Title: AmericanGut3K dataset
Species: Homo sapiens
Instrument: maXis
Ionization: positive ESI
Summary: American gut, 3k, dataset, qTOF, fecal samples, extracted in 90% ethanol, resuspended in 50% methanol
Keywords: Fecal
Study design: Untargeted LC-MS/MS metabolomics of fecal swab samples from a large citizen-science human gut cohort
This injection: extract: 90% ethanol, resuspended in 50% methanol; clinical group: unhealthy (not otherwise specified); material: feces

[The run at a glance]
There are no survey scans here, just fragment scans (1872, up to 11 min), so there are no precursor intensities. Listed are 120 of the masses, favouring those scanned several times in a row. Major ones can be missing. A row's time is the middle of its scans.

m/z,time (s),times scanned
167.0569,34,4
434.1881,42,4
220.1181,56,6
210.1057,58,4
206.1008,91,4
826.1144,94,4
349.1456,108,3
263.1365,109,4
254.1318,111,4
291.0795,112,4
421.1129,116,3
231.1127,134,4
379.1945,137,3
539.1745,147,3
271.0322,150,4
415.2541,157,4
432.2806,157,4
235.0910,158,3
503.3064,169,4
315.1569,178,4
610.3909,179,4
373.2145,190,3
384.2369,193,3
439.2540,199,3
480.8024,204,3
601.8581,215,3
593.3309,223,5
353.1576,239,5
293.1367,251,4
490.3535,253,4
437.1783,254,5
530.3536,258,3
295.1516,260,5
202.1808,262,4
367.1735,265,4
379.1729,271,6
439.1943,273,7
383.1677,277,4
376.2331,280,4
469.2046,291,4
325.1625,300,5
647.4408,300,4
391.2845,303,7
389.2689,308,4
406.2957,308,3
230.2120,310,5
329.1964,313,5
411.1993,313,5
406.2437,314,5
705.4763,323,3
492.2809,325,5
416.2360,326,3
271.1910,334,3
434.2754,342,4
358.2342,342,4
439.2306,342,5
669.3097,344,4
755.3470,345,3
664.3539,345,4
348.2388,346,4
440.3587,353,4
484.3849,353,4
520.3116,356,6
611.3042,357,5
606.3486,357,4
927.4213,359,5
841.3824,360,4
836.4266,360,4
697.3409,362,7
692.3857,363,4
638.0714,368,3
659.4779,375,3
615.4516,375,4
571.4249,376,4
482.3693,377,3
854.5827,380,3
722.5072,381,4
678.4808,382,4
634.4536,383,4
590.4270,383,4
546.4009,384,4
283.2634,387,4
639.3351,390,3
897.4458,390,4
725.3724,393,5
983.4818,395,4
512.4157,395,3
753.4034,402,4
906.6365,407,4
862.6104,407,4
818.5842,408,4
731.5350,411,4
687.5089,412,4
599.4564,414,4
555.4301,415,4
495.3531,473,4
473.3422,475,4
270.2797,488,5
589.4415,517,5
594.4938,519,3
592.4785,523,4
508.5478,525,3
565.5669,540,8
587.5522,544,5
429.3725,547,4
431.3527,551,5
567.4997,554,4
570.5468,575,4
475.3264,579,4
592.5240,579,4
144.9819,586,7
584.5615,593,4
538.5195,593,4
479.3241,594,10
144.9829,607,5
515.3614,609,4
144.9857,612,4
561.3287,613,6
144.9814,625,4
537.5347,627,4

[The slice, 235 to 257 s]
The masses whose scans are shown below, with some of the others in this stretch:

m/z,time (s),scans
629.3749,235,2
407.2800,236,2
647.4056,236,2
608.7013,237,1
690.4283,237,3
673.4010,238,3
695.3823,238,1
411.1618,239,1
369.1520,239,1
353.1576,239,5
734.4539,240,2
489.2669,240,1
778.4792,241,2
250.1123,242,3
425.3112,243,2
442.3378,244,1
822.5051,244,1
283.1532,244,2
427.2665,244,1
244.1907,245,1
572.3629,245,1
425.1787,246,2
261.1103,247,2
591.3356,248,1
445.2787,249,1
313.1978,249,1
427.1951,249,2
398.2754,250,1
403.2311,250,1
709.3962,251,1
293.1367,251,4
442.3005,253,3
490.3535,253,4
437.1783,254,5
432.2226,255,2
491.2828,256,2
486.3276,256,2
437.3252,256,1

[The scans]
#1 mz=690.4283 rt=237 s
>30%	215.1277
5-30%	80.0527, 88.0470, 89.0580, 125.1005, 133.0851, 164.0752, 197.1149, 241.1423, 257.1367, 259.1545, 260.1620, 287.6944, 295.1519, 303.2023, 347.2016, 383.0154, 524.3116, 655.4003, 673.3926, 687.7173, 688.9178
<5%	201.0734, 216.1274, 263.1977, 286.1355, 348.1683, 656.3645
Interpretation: Ion formula probably C31H64NO15+. This ion alone may not settle the call.
Fragment ions: 215.1277 = C11H19O4+ | 241.1423 = C13H21O4+ | 257.1367 = C13H21O5+ | 259.1545 = C13H23O5+ | 295.1519 = C16H23O5+ | 347.2016 = C24H27O2+

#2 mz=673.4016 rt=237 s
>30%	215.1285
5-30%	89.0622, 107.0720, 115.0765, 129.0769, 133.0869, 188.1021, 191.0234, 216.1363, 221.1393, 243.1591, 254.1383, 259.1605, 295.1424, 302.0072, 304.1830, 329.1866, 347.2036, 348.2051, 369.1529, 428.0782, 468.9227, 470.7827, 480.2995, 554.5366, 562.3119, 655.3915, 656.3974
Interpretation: Ion formula probably C31H61O15+. This scan alone may not settle the call.
Fragment ions: 215.1285 = C11H19O4+ | 221.1393 = C10H21O5+ | 243.1591 = C13H23O4+ | 347.2036 = C17H31O7+ | 369.1529 = C18H25O8+ | 655.3915 = C31H59O14+ (loss of H2O)

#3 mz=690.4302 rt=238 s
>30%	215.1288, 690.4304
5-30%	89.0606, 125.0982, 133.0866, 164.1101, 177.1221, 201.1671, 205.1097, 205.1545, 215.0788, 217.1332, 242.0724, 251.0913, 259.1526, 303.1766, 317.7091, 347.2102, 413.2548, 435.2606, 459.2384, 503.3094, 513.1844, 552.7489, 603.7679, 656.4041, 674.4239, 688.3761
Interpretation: Ion formula probably C31H64NO15+. This ion alone may not settle the call.
Fragment ions: 215.1288 = C14H17NO+• | 251.0913 = C13H15O5+ | 259.1526 = C13H23O5+ | 690.4304 = C31H64NO15+ (precursor)

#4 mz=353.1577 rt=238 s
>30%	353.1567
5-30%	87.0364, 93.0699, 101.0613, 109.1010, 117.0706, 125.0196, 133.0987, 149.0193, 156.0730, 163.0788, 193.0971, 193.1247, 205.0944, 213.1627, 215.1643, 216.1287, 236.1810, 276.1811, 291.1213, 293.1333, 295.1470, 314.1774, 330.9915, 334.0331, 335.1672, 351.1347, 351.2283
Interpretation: Ion formula probably C16H26NaO7+. This scan alone may not settle the call.

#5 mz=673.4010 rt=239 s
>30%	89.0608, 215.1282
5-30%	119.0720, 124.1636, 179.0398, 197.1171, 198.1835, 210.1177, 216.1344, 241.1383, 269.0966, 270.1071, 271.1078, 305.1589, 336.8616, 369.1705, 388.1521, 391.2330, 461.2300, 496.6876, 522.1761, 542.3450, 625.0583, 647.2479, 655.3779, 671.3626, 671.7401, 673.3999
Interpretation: Ion formula probably C31H61O15+. This scan alone may not settle the call.

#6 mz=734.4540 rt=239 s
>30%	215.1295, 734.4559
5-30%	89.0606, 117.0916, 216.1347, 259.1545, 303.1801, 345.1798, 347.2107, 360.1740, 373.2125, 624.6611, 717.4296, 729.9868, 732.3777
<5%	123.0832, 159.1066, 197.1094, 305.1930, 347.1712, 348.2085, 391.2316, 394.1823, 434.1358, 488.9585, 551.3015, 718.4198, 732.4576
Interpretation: Composition C33H68NO16+; not identified further. This scan alone may not settle the call.
Fragment ions: 117.0916 = C6H13O2+ | 215.1295 = C14H17NO+• | 259.1545 = C13H23O5+ | 303.1801 = C15H27O6+ | 360.1740 = C27H22N+ | 391.2316 = C19H35O8+ | 717.4296 = C33H65O16+ (loss of NH3) | 718.4198 = C32H64NO16+ (loss of CH4) | 734.4559 = C33H68NO16+ (precursor)

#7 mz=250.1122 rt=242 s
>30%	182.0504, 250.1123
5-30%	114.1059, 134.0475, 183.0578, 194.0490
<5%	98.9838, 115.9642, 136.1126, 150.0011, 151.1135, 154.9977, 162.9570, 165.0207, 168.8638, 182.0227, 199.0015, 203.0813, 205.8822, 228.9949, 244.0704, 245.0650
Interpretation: Ion formula probably C11H16N5S+. This scan alone may not settle the call.

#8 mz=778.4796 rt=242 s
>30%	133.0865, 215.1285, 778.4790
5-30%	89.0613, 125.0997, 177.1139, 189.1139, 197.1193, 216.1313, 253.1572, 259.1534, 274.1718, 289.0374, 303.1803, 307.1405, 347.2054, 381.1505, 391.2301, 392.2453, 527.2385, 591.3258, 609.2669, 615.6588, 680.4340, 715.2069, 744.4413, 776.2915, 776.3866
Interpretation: C35H72NO17+; most likely C35H68O17 as [M+NH4]+. No structure assigned. This scan alone may not settle the call.
Fragment ions: 177.1139 = C11H15NO+• | 197.1193 = C14H15N+• | 215.1285 = C11H19O4+ | 253.1572 = C18H21O+ | 259.1534 = C13H23O5+ | 303.1803 = C15H27O6+ | 347.2054 = C17H31O7+ | 391.2301 = C19H35O8+ | 778.4790 = C35H72NO17+ (precursor)
Possible structures for C35H68O17 [M+NH4]+ (probability): O=C(O)CCCCCCCC(=O)OCCOCCOCCOCCOCCOCCOCCOCCOCCOCCOCCOCCOCCO (in silico) 16% | something else 84%

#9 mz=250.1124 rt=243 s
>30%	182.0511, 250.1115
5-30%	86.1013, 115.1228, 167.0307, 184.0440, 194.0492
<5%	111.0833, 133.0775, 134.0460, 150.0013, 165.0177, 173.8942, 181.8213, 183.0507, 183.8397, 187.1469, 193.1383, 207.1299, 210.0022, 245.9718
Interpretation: Ion formula probably C11H16N5S+. This scan alone may not settle the call.

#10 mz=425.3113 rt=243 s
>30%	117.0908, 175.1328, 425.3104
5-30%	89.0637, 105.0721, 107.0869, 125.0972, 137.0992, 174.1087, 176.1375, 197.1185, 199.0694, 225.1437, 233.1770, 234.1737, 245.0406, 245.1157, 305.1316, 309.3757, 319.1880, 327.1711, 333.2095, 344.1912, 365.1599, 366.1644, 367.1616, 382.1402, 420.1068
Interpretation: Tentatively PPG (7), CC(O)COC(C)COC(C)COC(C)COC(C)COC(C)COC(C)CO (C21H44O8, [M+H]+).

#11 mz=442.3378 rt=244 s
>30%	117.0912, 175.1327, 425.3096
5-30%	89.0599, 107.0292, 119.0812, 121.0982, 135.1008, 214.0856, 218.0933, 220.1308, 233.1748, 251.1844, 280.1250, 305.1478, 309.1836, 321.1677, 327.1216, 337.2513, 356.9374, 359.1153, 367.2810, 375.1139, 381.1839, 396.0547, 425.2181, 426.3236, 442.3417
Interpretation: Appears at about the same time as scan 10, and the two masses fit one molecule, C21H44O8, as [M+H]+ there and [M+NH4]+ here. Tentatively PPG (7), CC(O)COC(C)COC(C)COC(C)COC(C)COC(C)COC(C)CO (C21H44O8, [M+NH4]+). Likely class: Organooxygen compounds.
Fragment ions: 89.0599 = C4H9O2+ | 117.0912 = C6H13O2+ | 135.1008 = C6H15O3+ | 175.1327 = C9H19O3+ | 233.1748 = C12H25O4+ | 251.1844 = C12H27O5+ (loss of C9H21NO3) | 425.3096 = C21H45O8+ (loss of NH3) | 442.3417 = C21H48NO8+ (precursor)
Possible structures for C21H44O8 [M+NH4]+ (probability): PPG (7), CC(O)COC(C)COC(C)COC(C)COC(C)COC(C)COC(C)CO 52% | something else 48%

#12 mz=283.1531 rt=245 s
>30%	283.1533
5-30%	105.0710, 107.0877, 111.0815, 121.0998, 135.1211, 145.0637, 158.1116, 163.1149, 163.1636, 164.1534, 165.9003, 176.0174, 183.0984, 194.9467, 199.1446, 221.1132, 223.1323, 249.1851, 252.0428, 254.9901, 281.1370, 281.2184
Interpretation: Ion formula probably C15H23O5+.

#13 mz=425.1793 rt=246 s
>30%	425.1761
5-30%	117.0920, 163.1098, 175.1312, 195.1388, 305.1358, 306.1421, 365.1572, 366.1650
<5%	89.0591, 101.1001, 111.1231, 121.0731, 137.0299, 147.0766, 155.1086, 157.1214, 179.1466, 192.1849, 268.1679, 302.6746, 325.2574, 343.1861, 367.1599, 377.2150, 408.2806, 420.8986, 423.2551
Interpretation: Precursor loses C2H4O2 to 365.1572. Low-mass fragments fit 89.0591 C4H9O2+.

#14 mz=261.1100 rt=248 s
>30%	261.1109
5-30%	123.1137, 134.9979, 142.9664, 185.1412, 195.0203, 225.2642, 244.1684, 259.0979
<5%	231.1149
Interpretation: Ion formula probably C13H18NaO4+. This ion alone may not settle the call.

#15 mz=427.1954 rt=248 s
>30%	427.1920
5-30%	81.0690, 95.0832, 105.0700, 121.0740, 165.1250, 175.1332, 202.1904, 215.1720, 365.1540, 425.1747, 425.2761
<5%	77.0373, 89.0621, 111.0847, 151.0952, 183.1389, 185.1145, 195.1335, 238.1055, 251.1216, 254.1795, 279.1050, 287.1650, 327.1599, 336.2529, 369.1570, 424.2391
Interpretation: Low-mass fragments fit 105.0700 C8H9+, 81.0690 C6H9+.

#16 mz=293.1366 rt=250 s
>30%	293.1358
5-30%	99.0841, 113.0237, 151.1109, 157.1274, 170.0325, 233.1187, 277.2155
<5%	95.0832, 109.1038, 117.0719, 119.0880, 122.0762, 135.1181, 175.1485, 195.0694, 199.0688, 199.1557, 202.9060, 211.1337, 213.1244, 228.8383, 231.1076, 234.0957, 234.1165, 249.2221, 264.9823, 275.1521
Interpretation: Ion formula probably C14H22NaO5+. This scan alone may not settle the call.

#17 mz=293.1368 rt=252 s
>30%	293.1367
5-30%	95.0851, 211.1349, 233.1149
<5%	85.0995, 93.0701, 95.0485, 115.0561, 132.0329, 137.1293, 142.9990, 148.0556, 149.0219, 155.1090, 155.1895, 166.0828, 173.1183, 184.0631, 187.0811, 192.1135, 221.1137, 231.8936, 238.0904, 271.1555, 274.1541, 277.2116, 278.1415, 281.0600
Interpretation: Ion formula probably C14H22NaO5+. This scan alone may not settle the call.

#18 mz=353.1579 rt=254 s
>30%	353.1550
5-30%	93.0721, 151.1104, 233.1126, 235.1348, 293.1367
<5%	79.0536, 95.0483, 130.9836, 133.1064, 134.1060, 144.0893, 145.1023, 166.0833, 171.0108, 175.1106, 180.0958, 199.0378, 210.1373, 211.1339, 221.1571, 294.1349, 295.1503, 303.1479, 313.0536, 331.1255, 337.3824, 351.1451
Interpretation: Composition C16H26NaO7+; not identified further. This scan alone may not settle the call.

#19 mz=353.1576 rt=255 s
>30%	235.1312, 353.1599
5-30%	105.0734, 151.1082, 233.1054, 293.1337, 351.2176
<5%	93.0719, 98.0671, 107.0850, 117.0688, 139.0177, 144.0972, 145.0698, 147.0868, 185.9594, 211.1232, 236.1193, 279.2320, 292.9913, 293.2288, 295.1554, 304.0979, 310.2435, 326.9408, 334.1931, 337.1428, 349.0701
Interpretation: Low-mass fragments fit 107.0850 C8H11+.

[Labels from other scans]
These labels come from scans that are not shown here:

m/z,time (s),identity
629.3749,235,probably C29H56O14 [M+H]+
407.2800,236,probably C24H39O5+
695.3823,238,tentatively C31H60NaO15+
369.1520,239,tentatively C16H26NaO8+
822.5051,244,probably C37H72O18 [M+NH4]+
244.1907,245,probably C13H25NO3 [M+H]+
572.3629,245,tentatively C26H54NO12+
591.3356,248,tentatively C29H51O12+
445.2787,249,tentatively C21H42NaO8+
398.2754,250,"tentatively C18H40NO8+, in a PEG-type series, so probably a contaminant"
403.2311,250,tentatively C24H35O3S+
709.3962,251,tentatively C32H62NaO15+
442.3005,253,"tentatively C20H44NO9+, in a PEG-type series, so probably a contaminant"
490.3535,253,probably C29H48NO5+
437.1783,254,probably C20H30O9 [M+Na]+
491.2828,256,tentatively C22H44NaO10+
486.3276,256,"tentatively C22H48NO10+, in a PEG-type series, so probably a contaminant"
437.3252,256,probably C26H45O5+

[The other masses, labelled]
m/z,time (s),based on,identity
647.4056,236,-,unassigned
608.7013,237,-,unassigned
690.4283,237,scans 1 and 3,tentatively C31H64NO15+
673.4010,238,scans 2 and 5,tentatively C31H61O15+
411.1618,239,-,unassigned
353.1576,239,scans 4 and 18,tentatively C16H26NaO7+
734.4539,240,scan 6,probably C33H68NO16+
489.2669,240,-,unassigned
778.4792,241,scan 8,probably C35H68O17 [M+NH4]+
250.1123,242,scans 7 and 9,tentatively C11H16N5S+
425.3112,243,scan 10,"tentatively PPG (7), C21H44O8 [M+H]+, usually a lab contaminant"
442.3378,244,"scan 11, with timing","probably [M+NH4]+ of the molecule that gives 425.3112 (tentatively PPG (7)), usually a lab contaminant"
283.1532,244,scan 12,tentatively C15H23O5+
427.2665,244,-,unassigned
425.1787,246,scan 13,unassigned
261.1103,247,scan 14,tentatively C13H18NaO4+
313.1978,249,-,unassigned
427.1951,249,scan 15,unassigned
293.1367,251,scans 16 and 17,tentatively C14H22NaO5+
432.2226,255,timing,probably [M+NH4]+ of the molecule that gives 437.1783 (C20H30O9)

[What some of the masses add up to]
- At 243 s, 2 masses probably come from one molecule, tentatively PPG (7) (C21H44O8), usually a lab contaminant: 425.3112 [M+H]+ and 442.3378 [M+NH4]+.
- At 254 s, 2 masses probably come from one molecule, C20H30O9: 437.1783 [M+Na]+ and 432.2226 [M+NH4]+.